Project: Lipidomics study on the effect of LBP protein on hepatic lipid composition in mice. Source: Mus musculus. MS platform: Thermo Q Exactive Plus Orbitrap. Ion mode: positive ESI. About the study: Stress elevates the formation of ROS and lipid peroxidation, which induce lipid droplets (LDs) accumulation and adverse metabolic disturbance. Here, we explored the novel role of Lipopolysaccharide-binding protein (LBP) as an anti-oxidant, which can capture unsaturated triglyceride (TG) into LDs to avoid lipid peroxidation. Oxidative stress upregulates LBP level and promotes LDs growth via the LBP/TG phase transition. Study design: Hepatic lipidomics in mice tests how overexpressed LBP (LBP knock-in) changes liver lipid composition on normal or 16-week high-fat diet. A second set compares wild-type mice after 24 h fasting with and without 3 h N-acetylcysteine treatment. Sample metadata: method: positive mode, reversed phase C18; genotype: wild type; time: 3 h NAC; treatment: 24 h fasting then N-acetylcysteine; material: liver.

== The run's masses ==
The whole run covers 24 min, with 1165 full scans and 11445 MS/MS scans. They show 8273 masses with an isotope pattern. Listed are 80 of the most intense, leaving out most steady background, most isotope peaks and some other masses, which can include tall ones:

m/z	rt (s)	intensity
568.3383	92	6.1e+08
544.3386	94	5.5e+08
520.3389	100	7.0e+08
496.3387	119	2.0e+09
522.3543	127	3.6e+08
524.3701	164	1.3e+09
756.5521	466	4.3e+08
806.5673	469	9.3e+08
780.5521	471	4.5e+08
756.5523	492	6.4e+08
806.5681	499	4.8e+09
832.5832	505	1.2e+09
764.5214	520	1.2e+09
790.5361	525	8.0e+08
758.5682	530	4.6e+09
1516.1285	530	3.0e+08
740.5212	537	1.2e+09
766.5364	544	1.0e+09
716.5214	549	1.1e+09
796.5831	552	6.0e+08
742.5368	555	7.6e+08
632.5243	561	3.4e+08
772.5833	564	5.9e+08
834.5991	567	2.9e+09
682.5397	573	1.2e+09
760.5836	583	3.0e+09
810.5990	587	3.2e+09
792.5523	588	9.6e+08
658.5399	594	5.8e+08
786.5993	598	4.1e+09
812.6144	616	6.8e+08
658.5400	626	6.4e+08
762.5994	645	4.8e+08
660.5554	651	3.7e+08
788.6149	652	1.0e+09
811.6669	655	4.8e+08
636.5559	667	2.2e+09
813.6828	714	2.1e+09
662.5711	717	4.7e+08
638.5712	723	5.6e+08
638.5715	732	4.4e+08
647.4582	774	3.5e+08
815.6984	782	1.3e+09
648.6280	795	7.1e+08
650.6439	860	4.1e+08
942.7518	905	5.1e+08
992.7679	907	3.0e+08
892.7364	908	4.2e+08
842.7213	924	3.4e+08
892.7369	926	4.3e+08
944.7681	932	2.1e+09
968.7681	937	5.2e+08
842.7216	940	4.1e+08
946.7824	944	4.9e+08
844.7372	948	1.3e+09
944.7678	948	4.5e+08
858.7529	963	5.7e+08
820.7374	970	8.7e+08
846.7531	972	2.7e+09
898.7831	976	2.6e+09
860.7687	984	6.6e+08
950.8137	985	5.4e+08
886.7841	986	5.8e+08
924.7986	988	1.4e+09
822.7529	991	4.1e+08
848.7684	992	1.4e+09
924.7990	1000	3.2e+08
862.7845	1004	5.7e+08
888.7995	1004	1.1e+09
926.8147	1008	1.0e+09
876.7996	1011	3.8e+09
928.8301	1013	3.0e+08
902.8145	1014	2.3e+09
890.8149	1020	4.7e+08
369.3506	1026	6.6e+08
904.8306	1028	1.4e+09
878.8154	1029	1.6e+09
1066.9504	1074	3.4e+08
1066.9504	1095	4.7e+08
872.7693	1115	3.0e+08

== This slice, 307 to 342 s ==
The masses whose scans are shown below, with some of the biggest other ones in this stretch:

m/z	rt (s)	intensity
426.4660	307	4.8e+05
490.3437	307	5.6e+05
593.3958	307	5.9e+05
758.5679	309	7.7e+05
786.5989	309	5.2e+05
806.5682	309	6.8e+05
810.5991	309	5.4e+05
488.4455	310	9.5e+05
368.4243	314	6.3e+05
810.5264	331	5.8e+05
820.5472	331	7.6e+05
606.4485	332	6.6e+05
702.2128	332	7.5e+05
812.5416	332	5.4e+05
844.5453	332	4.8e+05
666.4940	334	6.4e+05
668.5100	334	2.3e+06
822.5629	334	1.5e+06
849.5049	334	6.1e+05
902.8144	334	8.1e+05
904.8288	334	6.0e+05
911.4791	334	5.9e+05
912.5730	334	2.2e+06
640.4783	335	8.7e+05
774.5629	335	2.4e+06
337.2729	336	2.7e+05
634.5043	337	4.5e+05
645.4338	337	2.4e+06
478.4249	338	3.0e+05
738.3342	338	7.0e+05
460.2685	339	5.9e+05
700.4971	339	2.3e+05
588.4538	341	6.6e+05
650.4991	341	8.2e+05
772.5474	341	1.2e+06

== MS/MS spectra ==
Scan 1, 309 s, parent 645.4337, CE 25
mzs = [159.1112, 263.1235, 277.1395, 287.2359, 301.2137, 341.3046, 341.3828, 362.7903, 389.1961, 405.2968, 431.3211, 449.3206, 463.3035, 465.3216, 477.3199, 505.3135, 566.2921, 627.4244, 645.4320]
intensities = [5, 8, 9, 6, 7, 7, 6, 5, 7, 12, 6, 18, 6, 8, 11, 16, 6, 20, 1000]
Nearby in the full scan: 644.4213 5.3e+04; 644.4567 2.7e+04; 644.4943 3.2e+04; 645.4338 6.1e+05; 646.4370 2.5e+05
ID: Mass differences fit H2O to 627.4244. Tentative composition C36H62NaO8+. This ion alone may not settle the call.

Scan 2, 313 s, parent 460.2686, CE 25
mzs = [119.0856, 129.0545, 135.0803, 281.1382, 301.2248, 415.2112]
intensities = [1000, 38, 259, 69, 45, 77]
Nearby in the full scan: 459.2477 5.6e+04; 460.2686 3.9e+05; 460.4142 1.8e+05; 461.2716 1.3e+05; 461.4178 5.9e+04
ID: Low-mass fragments fit 119.0856 C9H11+. Ranked ion formulas (unconfirmed): C26H38NO6+ 0.88.

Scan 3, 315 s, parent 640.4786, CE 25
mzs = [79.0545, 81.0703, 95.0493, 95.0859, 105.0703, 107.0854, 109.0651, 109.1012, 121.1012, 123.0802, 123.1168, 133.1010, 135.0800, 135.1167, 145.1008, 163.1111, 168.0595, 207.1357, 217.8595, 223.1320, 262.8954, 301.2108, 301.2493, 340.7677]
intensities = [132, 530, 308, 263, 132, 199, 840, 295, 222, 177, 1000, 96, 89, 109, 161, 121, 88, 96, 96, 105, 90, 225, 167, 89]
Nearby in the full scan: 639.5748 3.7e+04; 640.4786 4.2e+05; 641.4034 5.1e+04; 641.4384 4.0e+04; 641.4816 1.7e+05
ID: Likely formula C36H62O8 ([M+NH4]+, ion C36H66NO8+).

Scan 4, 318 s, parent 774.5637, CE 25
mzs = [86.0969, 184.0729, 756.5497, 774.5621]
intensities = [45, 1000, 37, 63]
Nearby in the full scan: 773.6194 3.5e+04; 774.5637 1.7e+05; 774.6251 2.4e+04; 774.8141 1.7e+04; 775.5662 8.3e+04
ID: Likely the lipid PC 34:2;O (C42H80NO9P, [M+H]+).

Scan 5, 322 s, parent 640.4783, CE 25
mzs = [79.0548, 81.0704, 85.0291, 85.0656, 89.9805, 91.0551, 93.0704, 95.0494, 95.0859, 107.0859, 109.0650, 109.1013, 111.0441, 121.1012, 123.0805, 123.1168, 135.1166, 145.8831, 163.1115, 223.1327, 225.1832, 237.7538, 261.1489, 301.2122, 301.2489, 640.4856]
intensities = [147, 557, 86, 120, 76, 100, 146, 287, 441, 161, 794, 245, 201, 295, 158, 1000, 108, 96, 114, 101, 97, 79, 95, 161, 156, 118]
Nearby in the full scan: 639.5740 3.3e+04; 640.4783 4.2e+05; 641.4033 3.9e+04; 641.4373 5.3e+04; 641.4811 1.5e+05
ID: Likely formula C36H62O8 ([M+NH4]+, ion C36H66NO8+).

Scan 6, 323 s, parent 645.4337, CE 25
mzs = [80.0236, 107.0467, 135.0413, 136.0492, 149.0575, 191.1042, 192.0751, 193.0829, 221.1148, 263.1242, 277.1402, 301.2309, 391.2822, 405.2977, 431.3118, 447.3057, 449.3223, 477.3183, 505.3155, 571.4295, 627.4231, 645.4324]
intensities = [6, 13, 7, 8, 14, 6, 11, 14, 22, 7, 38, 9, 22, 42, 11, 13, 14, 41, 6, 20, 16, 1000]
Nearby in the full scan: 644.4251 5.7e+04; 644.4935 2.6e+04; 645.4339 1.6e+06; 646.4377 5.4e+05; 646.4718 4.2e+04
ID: Appears at about the same time as scan 3, and together they fit one molecule, C36H62O8, as [M+NH4]+ there and [M+Na]+ here. So this ion is probably C36H62NaO8+.

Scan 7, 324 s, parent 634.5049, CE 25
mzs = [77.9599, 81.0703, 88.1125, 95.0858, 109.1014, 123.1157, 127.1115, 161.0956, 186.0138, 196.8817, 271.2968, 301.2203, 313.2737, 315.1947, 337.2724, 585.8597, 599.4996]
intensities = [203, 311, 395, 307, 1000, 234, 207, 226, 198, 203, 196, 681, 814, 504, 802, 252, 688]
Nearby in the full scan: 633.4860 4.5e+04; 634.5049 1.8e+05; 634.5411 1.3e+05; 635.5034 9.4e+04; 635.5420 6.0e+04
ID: Low-mass fragments fit 109.1014 C8H13+, 95.0858 C7H11+, 88.1125 C5H14N+, 81.0703 C6H9+.

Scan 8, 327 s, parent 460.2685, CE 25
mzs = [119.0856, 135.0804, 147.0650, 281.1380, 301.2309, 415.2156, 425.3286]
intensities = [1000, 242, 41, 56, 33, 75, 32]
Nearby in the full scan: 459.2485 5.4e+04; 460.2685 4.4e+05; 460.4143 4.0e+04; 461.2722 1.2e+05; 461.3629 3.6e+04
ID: Low-mass fragments fit 119.0856 C9H11+. Ranked ion formulas (unconfirmed): C26H38NO6+ 0.90.

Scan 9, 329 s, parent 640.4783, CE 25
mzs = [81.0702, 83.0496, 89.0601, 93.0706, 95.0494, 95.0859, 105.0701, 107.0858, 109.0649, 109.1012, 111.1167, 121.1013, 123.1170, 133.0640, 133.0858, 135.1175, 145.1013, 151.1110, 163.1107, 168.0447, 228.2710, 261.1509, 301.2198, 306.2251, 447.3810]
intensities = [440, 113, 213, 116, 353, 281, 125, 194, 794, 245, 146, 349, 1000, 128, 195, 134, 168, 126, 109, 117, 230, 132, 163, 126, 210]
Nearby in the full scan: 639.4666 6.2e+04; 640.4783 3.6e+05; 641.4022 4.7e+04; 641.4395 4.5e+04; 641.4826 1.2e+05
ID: Likely formula C36H62O8 ([M+NH4]+, ion C36H66NO8+). A better scan would help confirm this.

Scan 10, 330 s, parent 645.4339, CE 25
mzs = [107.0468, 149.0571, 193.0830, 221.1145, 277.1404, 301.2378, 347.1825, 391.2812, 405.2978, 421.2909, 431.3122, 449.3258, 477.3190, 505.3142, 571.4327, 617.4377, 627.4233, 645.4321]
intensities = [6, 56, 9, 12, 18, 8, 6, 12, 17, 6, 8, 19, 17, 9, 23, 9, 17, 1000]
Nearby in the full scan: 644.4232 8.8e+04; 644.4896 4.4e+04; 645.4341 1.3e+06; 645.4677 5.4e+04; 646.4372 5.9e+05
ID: This mass peaks at the same time as that of scan 3, and the two masses fit one molecule, C36H62O8, as [M+NH4]+ there and [M+Na]+ here. The ion is then C36H62NaO8+.

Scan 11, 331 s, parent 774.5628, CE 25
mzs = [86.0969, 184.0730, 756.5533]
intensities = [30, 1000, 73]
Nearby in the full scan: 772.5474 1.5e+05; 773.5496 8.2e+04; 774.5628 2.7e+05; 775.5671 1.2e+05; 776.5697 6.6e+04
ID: Likely the lipid PC 34:2;O (C42H80NO9P, [M+H]+).

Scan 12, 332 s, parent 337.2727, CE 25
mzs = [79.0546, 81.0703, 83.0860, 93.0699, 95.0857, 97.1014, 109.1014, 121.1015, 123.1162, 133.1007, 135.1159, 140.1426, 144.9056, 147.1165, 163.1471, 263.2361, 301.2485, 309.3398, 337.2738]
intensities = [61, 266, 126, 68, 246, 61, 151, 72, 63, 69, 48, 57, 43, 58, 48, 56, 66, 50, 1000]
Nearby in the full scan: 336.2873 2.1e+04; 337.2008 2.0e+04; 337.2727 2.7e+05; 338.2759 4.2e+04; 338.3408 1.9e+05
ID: Composition C21H37O3+; not identified further. May be an in-source fragment.

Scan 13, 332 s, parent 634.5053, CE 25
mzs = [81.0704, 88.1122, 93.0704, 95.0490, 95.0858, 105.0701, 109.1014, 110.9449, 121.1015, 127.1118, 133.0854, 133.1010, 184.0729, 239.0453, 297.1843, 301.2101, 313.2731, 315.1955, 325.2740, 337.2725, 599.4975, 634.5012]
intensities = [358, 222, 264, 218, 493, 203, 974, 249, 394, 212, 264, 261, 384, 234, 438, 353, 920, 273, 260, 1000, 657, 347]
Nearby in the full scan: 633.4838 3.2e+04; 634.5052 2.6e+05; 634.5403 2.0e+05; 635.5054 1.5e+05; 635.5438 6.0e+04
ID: Low-mass fragments fit 121.1015 C9H13+, 109.1014 C8H13+, 95.0858 C7H11+, 93.0704 C7H9+, 81.0704 C6H9+.

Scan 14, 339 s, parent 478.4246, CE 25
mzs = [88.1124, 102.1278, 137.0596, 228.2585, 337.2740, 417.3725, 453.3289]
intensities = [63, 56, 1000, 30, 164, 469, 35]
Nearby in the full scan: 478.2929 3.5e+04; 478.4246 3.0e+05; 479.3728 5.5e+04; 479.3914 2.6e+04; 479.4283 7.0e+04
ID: Tentative composition C30H56NO3+.

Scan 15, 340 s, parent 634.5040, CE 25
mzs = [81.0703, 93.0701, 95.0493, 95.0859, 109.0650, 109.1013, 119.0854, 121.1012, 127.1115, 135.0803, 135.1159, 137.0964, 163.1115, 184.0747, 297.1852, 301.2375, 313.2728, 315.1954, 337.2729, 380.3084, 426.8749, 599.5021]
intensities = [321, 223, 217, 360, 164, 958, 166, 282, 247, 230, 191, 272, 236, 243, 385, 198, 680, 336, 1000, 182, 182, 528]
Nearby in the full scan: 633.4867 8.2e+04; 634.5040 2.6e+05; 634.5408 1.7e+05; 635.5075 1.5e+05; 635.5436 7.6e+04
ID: Low-mass fragments fit 137.0964 C9H13O+, 121.1012 C9H13+, 109.1013 C8H13+, 95.0859 C7H11+, 81.0703 C6H9+.

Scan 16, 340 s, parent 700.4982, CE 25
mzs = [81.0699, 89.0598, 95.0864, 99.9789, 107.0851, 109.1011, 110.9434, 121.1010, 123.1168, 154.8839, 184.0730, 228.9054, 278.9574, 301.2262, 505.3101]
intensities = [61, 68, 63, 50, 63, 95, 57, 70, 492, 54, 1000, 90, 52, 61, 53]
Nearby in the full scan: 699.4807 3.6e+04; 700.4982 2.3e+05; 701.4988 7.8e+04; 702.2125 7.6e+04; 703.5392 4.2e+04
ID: Low-mass fragments fit 123.1168 C9H15+, 121.1010 C9H13+, 109.1011 C8H13+, 95.0864 C7H11+, 89.0598 C4H9O2+.

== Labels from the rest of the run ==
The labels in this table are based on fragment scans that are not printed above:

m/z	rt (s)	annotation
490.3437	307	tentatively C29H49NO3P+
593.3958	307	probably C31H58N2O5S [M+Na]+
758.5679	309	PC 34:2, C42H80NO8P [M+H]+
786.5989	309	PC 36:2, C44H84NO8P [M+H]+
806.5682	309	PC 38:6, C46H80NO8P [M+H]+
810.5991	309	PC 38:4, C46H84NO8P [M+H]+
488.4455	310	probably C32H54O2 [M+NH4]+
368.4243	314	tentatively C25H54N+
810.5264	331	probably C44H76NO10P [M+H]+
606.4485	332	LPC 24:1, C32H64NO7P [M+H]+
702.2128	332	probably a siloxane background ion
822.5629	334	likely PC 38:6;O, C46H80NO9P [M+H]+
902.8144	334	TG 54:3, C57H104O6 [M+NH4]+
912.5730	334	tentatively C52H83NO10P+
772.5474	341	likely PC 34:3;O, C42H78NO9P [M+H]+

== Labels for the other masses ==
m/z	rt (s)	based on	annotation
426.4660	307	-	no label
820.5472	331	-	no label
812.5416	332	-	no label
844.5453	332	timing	probably [M+Na]+ of the molecule that gives 822.5629 (likely PC 38:6;O)
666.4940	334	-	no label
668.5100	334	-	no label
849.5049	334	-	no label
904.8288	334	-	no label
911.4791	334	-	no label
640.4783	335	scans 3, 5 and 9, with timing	probably [M+NH4]+ of the molecule that gives 645.4338 (C36H62O8)
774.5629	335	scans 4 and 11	likely PC 34:2;O, C42H80NO9P [M+H]+
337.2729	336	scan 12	C21H37O3+
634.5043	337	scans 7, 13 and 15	no label
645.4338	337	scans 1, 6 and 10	probably C36H62O8 [M+Na]+
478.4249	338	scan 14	tentatively C30H56NO3+
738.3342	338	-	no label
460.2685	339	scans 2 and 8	no label
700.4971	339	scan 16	no label
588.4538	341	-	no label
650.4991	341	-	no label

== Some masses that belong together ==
- At 334 s, 2 masses probably come from one molecule, likely PC 38:6;O (C46H80NO9P): 822.5629 [M+H]+ and 844.5453 [M+Na]+.
- At 337 s, 2 masses probably come from one molecule, C36H62O8: 645.4338 [M+Na]+ and 640.4783 [M+NH4]+.